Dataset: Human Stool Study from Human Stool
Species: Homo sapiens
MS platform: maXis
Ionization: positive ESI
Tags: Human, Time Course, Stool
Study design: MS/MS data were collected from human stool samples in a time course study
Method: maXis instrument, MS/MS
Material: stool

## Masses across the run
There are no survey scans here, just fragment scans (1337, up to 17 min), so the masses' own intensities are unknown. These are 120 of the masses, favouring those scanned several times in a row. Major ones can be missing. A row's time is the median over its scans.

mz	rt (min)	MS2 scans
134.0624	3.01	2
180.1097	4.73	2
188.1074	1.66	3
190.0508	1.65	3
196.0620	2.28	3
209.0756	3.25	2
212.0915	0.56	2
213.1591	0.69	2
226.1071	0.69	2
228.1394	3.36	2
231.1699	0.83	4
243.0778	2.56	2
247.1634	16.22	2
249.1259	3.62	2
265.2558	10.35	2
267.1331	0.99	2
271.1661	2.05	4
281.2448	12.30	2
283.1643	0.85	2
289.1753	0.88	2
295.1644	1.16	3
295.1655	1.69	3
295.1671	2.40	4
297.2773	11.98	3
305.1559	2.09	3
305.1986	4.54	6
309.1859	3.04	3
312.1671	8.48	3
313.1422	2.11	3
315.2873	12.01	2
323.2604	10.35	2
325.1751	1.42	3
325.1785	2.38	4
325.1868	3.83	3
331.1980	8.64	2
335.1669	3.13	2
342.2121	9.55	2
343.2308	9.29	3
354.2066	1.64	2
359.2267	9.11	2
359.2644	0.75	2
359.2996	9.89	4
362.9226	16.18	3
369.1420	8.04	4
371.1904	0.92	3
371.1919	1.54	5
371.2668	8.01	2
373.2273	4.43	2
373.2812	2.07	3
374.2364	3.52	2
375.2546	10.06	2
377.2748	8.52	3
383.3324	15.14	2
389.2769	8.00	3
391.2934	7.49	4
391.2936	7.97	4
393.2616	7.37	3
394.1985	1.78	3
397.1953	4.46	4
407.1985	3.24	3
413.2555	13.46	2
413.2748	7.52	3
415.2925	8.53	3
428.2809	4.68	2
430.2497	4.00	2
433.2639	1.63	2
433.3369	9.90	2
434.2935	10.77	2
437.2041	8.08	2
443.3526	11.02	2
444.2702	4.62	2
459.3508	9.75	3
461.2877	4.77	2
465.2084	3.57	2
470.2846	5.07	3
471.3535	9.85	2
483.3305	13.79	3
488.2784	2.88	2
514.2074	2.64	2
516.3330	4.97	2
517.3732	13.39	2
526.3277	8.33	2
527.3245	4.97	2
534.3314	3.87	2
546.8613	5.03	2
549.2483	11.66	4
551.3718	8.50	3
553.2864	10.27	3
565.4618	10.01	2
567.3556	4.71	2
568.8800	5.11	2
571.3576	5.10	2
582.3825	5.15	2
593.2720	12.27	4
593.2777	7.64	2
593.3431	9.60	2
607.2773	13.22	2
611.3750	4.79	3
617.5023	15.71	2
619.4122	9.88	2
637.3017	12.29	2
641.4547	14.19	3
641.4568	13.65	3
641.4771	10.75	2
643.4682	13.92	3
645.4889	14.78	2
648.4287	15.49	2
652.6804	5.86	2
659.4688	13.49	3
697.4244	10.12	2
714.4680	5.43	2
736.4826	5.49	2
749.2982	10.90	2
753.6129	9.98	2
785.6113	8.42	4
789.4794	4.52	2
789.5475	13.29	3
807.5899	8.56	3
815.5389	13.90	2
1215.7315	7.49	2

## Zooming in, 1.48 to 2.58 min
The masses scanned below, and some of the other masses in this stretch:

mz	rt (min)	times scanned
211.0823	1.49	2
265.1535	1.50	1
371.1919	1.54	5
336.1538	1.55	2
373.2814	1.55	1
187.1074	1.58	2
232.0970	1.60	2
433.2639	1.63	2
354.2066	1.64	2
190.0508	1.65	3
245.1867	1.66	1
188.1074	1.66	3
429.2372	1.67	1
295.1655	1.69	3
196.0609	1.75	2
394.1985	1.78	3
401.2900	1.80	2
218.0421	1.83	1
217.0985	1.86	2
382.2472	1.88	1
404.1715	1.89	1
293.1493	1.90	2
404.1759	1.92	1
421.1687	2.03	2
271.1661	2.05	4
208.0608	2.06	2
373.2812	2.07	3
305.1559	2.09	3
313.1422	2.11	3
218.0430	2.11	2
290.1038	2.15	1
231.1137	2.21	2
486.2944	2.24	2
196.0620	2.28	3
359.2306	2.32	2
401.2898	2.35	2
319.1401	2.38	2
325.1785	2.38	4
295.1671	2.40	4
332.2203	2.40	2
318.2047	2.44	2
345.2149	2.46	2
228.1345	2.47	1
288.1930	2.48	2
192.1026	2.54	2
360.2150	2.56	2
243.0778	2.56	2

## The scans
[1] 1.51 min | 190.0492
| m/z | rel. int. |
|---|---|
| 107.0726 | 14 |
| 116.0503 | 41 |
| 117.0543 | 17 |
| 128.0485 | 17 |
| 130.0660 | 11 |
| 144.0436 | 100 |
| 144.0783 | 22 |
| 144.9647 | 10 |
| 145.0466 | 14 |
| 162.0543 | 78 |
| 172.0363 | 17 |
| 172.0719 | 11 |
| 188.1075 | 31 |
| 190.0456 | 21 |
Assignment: Likely formula C10H7NO3 ([M+H]+, ion C10H8NO3+).
Ranked candidates for C10H7NO3 [M+H]+:
  35% Kynurenic acid, O=C(O)c1cc(=O)c2ccccc2[nH]1
  65% something else
Assigned peaks:
  116.0503 = C8H6N+
  128.0485 = C9H6N+
  144.0436 = C9H6NO+
  162.0543 = C9H8NO2+

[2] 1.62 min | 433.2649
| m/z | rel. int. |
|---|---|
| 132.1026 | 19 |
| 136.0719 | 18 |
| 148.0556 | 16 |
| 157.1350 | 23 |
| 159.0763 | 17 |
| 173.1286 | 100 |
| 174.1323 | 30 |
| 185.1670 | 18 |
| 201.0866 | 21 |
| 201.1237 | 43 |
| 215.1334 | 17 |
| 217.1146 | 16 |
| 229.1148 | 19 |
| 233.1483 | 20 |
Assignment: Likely formula C19H36N4O7 ([M+H]+, ion C19H37N4O7+). A better scan would help confirm this.
Assigned peaks:
  132.1026 = C6H14NO2+
  136.0719 = C3H10N3O3+
  157.1350 = C8H17N2O+
  159.0763 = C6H11N2O3+
  173.1286 = C8H17N2O2+
  185.1670 = C10H21N2O+
  201.0866 = C8H13N2O4+
  201.1237 = C9H17N2O3+
  229.1148 = C5H17N4O6+
  233.1483 = C10H21N2O4+

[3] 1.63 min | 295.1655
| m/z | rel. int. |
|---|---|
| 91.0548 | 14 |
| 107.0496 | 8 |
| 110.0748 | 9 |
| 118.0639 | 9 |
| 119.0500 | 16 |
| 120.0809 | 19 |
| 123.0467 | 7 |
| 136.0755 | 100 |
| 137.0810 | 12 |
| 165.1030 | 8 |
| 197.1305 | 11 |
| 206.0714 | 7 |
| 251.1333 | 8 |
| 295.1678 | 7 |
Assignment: Likely formula C15H22N2O4 ([M+H]+, ion C15H23N2O4+). Class: Carboxylic acids and derivatives.
Ranked candidates for C15H22N2O4 [M+H]+:
  7% H-Leu-Tyr-OH, CC(C)CC(N)C(=O)NC(Cc1ccc(O)cc1)C(=O)O
  7% H-Tyr-Leu-OH, CC(C)CC(NC(=O)C(N)Cc1ccc(O)cc1)C(=O)O
  7% H-Tyr-Ile-OH, CCC(C)C(NC(=O)C(N)Cc1ccc(O)cc1)C(=O)O
  79% something else
Assigned peaks:
  91.0548 = C7H7+
  107.0496 = C7H7O+
  118.0639 = C8H8N+
  119.0500 = C8H7O+
  120.0809 = C8H10N+
  136.0755 = C8H10NO+
  165.1030 = C9H13N2O+
  197.1305 = C10H17N2O2+
  295.1678 = precursor

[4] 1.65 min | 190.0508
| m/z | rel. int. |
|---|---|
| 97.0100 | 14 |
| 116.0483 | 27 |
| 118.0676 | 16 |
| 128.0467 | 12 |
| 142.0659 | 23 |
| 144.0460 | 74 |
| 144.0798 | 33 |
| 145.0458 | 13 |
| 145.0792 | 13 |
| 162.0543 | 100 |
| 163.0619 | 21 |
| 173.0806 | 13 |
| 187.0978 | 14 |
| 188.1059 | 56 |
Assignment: Likely formula C10H7NO3 ([M+H]+, ion C10H8NO3+).

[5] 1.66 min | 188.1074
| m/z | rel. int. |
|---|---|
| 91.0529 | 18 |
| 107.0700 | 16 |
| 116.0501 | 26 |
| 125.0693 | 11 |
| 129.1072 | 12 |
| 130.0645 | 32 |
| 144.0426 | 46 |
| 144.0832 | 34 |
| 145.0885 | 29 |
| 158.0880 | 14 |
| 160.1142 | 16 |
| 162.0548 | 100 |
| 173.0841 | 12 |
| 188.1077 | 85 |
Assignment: Best ion formula, uncertain: C12H14NO+.

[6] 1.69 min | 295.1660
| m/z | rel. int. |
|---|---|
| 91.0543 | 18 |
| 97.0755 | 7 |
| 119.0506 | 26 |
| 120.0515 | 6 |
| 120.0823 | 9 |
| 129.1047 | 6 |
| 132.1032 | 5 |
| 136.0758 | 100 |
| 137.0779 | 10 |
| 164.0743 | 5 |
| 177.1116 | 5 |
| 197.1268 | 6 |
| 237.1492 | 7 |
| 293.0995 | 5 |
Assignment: [M+H]+ of C15H22N2O4; probably H-Tyr-Leu-OH, CC(C)CC(NC(=O)C(N)Cc1ccc(O)cc1)C(=O)O or a near isomer. Class: Carboxylic acids and derivatives.
Ranked candidates for C15H22N2O4 [M+H]+:
  6% H-Tyr-Leu-OH, CC(C)CC(NC(=O)C(N)Cc1ccc(O)cc1)C(=O)O
  6% H-Tyr-Ile-OH, CCC(C)C(NC(=O)C(N)Cc1ccc(O)cc1)C(=O)O
  3% CCCCC(NC(=O)C(N)Cc1ccc(O)cc1)C(=O)O
  85% something else
Assigned peaks:
  91.0543 = C7H7+
  97.0755 = C5H9N2+
  119.0506 = C8H7O+
  120.0823 = C8H10N+
  132.1032 = C6H14NO2+
  136.0758 = C8H10NO+
  197.1268 = C10H17N2O2+
  237.1492 = C14H21O3+

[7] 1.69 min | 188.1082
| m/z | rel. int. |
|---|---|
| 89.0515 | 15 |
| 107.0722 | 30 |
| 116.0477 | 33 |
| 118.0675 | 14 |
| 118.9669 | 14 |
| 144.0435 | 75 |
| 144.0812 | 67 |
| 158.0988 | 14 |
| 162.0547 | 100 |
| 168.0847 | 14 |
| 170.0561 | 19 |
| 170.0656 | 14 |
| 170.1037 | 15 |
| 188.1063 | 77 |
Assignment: Best ion formula, uncertain: C12H14NO+. A better scan would help confirm this. Much of the strong signal is not assigned to this ion.

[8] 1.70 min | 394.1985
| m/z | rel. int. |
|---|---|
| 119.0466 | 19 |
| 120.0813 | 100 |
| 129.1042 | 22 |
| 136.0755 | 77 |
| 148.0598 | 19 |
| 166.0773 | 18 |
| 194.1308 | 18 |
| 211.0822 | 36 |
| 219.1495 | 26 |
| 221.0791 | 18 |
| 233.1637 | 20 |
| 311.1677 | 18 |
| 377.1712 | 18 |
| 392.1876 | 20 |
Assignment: Neutral losses: NH3 to 377.1712. Fragments with one fitting formula: 129.1042 C6H13N2O+. Tentative formulas, best first: C16H32N3O6S+ 0.32.

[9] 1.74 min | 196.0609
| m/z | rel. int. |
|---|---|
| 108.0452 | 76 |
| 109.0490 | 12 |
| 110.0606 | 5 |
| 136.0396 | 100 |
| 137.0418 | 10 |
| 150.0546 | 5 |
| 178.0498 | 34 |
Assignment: [M+H]+ of C9H9NO4. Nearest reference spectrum N-Acetyl Mesalazine, N(C(C)=O)c1ccc(O)c(C(=O)O)c1; the fit is partial, so an isomer is as likely. Class: Benzenoids / Benzene and substituted derivatives.
Assigned peaks:
  108.0452 = C6H6NO+
  110.0606 = C6H8NO+
  136.0396 = C7H6NO2+
  150.0546 = C8H8NO2+
  178.0498 = C9H8NO3+

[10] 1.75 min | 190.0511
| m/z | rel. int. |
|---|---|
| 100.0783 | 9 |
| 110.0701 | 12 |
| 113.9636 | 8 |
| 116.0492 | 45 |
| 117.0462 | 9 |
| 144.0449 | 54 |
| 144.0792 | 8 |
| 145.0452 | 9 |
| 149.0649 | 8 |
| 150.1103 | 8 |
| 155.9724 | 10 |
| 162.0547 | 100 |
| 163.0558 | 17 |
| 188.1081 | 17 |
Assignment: Likely formula C10H7NO3 ([M+H]+, ion C10H8NO3+). A better scan would help confirm this.
Assigned peaks:
  116.0492 = C8H6N+
  144.0449 = C9H6NO+
  162.0547 = C9H8NO2+

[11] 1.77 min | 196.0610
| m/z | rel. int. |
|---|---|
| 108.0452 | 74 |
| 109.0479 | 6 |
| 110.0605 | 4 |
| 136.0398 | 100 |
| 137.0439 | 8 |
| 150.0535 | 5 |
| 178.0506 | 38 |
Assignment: Tentative: N-Acetyl Mesalazine (C9H9NO4, [M+H]+), CC(=O)Nc1ccc(O)c(C(=O)O)c1, or a close isomer. (Benzenoids / Benzene and substituted derivatives).
Assigned peaks:
  108.0452 = C6H6NO+
  110.0605 = C6H8NO+
  136.0398 = C7H6NO2+
  150.0535 = C8H8NO2+
  178.0506 = C9H8NO3+

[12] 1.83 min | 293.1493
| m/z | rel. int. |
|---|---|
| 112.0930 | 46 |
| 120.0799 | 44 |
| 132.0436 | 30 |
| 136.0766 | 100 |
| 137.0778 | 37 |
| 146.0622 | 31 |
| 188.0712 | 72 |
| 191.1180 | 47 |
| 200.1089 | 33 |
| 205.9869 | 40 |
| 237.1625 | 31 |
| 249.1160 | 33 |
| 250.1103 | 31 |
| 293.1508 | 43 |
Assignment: Tentative formulas, best first: C15H21N2O4+ 0.30.

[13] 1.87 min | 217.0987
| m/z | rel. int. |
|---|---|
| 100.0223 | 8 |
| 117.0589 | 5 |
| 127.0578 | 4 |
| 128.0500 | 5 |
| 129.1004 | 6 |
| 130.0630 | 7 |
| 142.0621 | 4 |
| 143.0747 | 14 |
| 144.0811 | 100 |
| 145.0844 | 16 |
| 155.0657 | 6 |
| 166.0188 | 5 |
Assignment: Likely formula C12H12N2O2 ([M+H]+, ion C12H13N2O2+). Class: Indoles and derivatives.
Assigned peaks:
  128.0500 = C9H6N+
  144.0811 = C10H10N+

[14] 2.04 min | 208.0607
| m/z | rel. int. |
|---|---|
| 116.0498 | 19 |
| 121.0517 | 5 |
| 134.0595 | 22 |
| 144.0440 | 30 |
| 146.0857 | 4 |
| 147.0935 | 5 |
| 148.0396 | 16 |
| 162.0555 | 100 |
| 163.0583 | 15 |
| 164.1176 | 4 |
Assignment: Likely formula C10H9NO4 ([M+H]+, ion C10H10NO4+). Class: Indoles and derivatives.
Ranked candidates for C10H9NO4 [M+H]+:
  14% 2-(7-hydroxy-2-oxo-1,3-dihydroindol-3-yl)acetic acid, O=C(O)CC1C(=O)Nc2c(O)cccc21
  5% 2-(6-hydroxy-2-oxo-1,3-dihydroindol-3-yl)acetic acid, O=C(O)CC1C(=O)Nc2cc(O)ccc21
  3% 2-(5-hydroxy-2-oxo-1,3-dihydroindol-3-yl)acetic acid, O=C(O)CC1C(=O)Nc2ccc(O)cc21 (in silico)
  78% something else
Assigned peaks:
  116.0498 = C8H6N+
  134.0595 = C8H8NO+
  144.0440 = C9H6NO+
  148.0396 = C8H6NO2+
  162.0555 = C9H8NO2+

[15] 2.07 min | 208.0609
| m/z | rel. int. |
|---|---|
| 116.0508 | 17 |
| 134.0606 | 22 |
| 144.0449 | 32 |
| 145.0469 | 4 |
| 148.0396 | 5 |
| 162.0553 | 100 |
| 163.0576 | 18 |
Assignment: Likely formula C10H9NO4 ([M+H]+, ion C10H10NO4+). Class: Indoles and derivatives.
Ranked candidates for C10H9NO4 [M+H]+:
  14% 2-(7-hydroxy-2-oxo-1,3-dihydroindol-3-yl)acetic acid, O=C(O)CC1C(=O)Nc2c(O)cccc21
  5% 2-(6-hydroxy-2-oxo-1,3-dihydroindol-3-yl)acetic acid, O=C(O)CC1C(=O)Nc2cc(O)ccc21
  3% 2-(5-hydroxy-2-oxo-1,3-dihydroindol-3-yl)acetic acid, O=C(O)CC1C(=O)Nc2ccc(O)cc21 (in silico)
  78% something else
Assigned peaks:
  116.0508 = C8H6N+
  134.0606 = C8H8NO+
  144.0449 = C9H6NO+
  148.0396 = C8H6NO2+
  162.0553 = C9H8NO2+

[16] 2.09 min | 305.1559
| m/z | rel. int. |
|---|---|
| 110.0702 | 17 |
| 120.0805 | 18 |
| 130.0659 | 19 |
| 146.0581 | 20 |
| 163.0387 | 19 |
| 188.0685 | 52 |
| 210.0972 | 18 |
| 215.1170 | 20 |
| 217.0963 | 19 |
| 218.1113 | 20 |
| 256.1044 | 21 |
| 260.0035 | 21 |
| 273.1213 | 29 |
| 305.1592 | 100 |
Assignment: Unknown.

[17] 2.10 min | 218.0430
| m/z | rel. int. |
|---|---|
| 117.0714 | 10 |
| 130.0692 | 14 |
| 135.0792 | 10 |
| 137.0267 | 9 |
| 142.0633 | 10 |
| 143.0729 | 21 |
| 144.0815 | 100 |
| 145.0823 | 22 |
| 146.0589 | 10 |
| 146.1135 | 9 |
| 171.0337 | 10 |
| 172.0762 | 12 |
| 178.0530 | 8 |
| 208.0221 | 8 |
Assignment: Composition C9H9NNaO4+; not identified further. This ion alone may not settle the call. Much of the strong signal is not assigned to this ion.

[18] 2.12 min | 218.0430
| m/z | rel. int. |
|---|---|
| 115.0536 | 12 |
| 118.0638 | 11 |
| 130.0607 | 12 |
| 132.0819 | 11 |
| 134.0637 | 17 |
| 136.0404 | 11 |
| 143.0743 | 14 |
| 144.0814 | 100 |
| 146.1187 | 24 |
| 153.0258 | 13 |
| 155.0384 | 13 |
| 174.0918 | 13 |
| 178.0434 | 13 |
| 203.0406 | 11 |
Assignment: Composition C9H9NNaO4+; not identified further. This ion alone may not settle the call. Much of the strong signal is not assigned to this ion.

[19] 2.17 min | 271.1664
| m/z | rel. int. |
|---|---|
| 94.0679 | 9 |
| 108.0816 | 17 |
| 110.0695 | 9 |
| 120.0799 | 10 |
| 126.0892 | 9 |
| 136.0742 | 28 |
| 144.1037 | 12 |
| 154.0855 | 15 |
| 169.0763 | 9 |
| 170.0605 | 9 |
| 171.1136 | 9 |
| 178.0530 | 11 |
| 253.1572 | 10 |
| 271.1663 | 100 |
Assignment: Neutral losses: H2O to 253.1572. Fragments with one fitting formula: 144.1037 C7H14NO2+, 108.0816 C7H10N+. Tentative formulas, best first: C13H23N2O4+ 0.26.

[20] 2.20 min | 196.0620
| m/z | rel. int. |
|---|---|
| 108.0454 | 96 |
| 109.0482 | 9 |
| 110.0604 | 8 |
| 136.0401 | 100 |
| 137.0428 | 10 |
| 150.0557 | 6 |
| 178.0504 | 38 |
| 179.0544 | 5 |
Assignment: Tentative: N-Acetyl Mesalazine (C9H9NO4, [M+H]+), CC(=O)Nc1ccc(O)c(C(=O)O)c1, or a close isomer. (Benzene and substituted derivatives).
Assigned peaks:
  108.0454 = C6H6NO+
  110.0604 = C6H8NO+
  136.0401 = C7H6NO2+
  150.0557 = C8H8NO2+
  178.0504 = C9H8NO3+

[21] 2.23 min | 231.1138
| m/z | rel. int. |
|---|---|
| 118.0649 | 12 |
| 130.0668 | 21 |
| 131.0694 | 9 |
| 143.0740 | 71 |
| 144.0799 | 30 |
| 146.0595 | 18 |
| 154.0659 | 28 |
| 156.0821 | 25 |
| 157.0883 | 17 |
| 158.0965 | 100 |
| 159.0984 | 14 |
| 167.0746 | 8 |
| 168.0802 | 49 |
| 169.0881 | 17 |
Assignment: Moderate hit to Tetrahydroharman-3-carboxylic acid, CC1NC(C(=O)O)Cc2c1[nH]c1ccccc21; C13H14N2O2 as [M+H]+. The formula is firmer than the structure. Belongs to Alkaloids and derivatives > Harmala alkaloids.
Assigned peaks:
  118.0649 = C8H8N+
  130.0668 = C9H8N+
  146.0595 = C9H8NO+
  154.0659 = C11H8N+
  156.0821 = C11H10N+
  158.0965 = C11H12N+
  168.0802 = C12H10N+

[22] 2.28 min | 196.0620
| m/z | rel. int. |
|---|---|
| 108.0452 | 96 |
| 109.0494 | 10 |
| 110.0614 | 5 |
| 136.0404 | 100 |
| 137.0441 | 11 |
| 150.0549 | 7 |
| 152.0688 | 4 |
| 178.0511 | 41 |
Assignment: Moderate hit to N-Acetyl Mesalazine, CC(=O)Nc1ccc(O)c(C(=O)O)c1; C9H9NO4 as [M+H]+. The formula is firmer than the structure. Class: Benzenoids / Benzene and substituted derivatives.
Assigned peaks:
  108.0452 = C6H6NO+
  110.0614 = C6H8NO+
  136.0404 = C7H6NO2+
  150.0549 = C8H8NO2+
  152.0688 = C8H10NO2+
  178.0511 = C9H8NO3+

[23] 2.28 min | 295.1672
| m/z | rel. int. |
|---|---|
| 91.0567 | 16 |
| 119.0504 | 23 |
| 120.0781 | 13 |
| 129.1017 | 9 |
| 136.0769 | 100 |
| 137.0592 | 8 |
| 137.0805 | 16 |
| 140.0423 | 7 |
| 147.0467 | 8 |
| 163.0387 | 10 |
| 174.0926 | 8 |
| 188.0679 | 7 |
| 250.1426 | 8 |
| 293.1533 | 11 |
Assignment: Tentatively H-Tyr-Leu-OH, CC(C)CC(NC(=O)C(N)Cc1ccc(O)cc1)C(=O)O or a related isomer (C15H22N2O4, [M+H]+). Class: Carboxylic acids and derivatives.
Assigned peaks:
  119.0504 = C8H7O+
  129.1017 = C6H13N2O+
  136.0769 = C8H10NO+
  137.0592 = C8H9O2+
  163.0387 = C9H7O3+
  174.0926 = C11H12NO+
  250.1426 = C14H20NO3+

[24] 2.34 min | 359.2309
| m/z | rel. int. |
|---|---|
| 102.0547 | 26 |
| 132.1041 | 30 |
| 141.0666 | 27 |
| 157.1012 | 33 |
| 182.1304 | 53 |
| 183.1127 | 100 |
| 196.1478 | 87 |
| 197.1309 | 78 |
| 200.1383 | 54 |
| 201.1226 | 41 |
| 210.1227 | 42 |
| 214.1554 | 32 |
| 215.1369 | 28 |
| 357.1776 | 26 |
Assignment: Fragments with one fitting formula: 102.0547 C4H8NO2+. Tentative formulas, best first: C21H31N2O3+ 0.11.

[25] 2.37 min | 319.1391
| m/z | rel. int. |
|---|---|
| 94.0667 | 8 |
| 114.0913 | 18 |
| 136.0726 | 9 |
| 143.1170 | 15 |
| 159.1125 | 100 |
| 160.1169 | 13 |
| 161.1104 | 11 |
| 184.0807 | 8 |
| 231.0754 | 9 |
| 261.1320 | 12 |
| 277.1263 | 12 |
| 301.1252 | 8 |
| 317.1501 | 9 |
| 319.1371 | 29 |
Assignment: Neutral losses: C2H2O to 277.1263. Fragments with one fitting formula: 94.0667 C6H8N+.

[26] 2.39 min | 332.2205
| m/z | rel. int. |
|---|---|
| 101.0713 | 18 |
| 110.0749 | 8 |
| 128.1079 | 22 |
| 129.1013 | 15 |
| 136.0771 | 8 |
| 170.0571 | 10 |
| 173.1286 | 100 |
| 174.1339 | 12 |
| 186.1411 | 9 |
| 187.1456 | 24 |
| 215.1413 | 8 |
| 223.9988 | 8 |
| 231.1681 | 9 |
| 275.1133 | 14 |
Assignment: Likely formula C15H29N3O5 ([M+H]+, ion C15H30N3O5+). A better scan would help confirm this.
Assigned peaks:
  101.0713 = C4H9N2O+
  128.1079 = C7H14NO+
  129.1013 = C6H13N2O+
  136.0771 = C8H10NO+
  170.0571 = C6H8N3O3+
  173.1286 = C8H17N2O2+
  187.1456 = C9H19N2O2+
  231.1681 = C11H23N2O3+

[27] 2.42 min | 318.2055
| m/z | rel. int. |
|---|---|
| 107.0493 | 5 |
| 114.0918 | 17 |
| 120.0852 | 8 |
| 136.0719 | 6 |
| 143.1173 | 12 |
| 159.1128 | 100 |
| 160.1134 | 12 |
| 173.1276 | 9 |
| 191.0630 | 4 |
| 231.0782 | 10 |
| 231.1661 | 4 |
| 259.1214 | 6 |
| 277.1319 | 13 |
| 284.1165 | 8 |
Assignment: Best ion formula, uncertain: C19H28NO3+. Much of the strong signal is not assigned to this ion.

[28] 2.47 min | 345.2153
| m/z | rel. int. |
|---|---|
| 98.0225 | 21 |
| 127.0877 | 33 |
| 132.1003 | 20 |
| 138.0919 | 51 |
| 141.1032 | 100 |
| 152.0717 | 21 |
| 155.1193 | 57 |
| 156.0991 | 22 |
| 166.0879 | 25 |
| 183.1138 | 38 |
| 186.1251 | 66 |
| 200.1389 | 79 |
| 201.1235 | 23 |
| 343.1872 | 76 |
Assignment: No confident match or formula.

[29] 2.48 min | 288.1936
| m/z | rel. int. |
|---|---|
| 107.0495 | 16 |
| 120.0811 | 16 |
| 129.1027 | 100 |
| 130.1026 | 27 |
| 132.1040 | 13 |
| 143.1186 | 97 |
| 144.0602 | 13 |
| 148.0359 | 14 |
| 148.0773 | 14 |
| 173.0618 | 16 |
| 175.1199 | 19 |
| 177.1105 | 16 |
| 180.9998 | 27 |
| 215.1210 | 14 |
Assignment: Best ion formula, uncertain: C13H26N3O4+. A better scan would help confirm this.
Assigned peaks:
  107.0495 = C7H7O+
  120.0811 = C8H10N+
  129.1027 = C6H13N2O+
  143.1186 = C7H15N2O+
  148.0359 = C3H6N3O4+
  148.0773 = C9H10NO+

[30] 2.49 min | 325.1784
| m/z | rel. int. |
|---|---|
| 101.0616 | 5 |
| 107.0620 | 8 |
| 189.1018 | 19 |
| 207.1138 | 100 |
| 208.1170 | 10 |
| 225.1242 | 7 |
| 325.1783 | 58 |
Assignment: Best ion formula, uncertain: C16H25N2O5+. A better scan would help confirm this.
Assigned peaks:
  101.0616 = C5H9O2+
  107.0620 = C6H7N2+
  189.1018 = C11H13N2O+
  207.1138 = C11H15N2O2+
  225.1242 = C11H17N2O3+
  325.1783 = precursor

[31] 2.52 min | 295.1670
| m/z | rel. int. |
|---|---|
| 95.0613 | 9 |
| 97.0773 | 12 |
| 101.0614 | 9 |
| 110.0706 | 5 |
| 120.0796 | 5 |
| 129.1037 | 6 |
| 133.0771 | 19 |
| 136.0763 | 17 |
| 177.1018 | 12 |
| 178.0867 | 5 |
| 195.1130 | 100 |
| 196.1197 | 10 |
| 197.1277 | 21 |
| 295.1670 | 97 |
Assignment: Composition C15H23N2O4+; not identified further.
Assigned peaks:
  95.0613 = C5H7N2+
  97.0773 = C5H9N2+
  101.0614 = C5H9O2+
  120.0796 = C8H10N+
  129.1037 = C6H13N2O+
  133.0771 = C8H9N2+
  136.0763 = C8H10NO+
  177.1018 = C10H13N2O+
  178.0867 = C10H12NO2+
  195.1130 = C10H15N2O2+
  197.1277 = C10H17N2O2+
  295.1670 = precursor

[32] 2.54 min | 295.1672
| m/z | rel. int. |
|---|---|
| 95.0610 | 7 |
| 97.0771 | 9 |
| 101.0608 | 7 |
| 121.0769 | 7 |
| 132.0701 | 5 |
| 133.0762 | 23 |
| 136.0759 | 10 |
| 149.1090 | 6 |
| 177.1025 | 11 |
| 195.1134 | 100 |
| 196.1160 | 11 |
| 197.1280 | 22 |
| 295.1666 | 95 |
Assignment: Best ion formula, uncertain: C15H23N2O4+.
Assigned peaks:
  95.0610 = C5H7N2+
  97.0771 = C5H9N2+
  101.0608 = C5H9O2+
  121.0769 = C7H9N2+
  133.0762 = C8H9N2+
  136.0759 = C8H10NO+
  149.1090 = C9H13N2+
  177.1025 = C10H13N2O+
  195.1134 = C10H15N2O2+
  197.1280 = C10H17N2O2+
  295.1666 = precursor

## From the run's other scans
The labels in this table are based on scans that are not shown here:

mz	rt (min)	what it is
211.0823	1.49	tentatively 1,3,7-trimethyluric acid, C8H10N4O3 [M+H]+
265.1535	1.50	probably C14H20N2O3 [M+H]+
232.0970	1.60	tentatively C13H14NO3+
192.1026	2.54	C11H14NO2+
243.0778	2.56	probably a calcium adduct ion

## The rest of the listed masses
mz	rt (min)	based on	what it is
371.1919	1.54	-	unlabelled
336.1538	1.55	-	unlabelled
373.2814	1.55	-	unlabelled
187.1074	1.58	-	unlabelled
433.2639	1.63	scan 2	probably C19H36N4O7 [M+H]+
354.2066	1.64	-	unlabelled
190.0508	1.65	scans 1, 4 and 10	probably C10H7NO3 [M+H]+
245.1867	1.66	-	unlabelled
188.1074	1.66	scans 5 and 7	tentatively C12H14NO+
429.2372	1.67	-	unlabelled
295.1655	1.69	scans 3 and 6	likely H-Tyr-Leu-OH or an isomer, C15H22N2O4 [M+H]+
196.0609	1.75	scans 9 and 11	tentatively N-Acetyl Mesalazine or an isomer, C9H9NO4 [M+H]+
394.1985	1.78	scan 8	unlabelled
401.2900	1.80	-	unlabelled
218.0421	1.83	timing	probably [M+Na]+ of the molecule that gives 196.0609 (tentatively N-Acetyl Mesalazine or an isomer)
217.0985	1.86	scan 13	probably C12H12N2O2 [M+H]+
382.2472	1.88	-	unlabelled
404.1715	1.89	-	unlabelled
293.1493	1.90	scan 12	unlabelled
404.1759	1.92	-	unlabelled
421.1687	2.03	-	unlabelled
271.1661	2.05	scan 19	unlabelled
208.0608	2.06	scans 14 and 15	probably C10H9NO4 [M+H]+
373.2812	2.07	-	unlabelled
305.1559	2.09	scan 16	unlabelled
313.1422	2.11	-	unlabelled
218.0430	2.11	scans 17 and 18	probably C9H9NNaO4+ (the spectrum may be mixed)
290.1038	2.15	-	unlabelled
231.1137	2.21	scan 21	tentatively Tetrahydroharman-3-carboxylic acid or an isomer, C13H14N2O2 [M+H]+
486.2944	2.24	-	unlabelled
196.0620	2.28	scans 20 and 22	tentatively N-Acetyl Mesalazine or an isomer, C9H9NO4 [M+H]+
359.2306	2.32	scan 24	unlabelled
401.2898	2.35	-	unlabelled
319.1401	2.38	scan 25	unlabelled
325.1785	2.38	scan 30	tentatively C16H25N2O5+
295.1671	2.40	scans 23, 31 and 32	tentatively H-Tyr-Leu-OH or an isomer, C15H22N2O4 [M+H]+
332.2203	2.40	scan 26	probably C15H29N3O5 [M+H]+
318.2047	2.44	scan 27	tentatively C19H28NO3+ (the spectrum may be mixed)
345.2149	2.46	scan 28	unlabelled
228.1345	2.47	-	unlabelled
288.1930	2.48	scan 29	tentatively C13H26N3O4+
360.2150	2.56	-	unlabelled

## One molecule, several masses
- At 1.75 min, 2 masses probably come from one molecule, tentatively N-Acetyl Mesalazine or an isomer (C9H9NO4): 196.0609 [M+H]+ and 218.0421 [M+Na]+.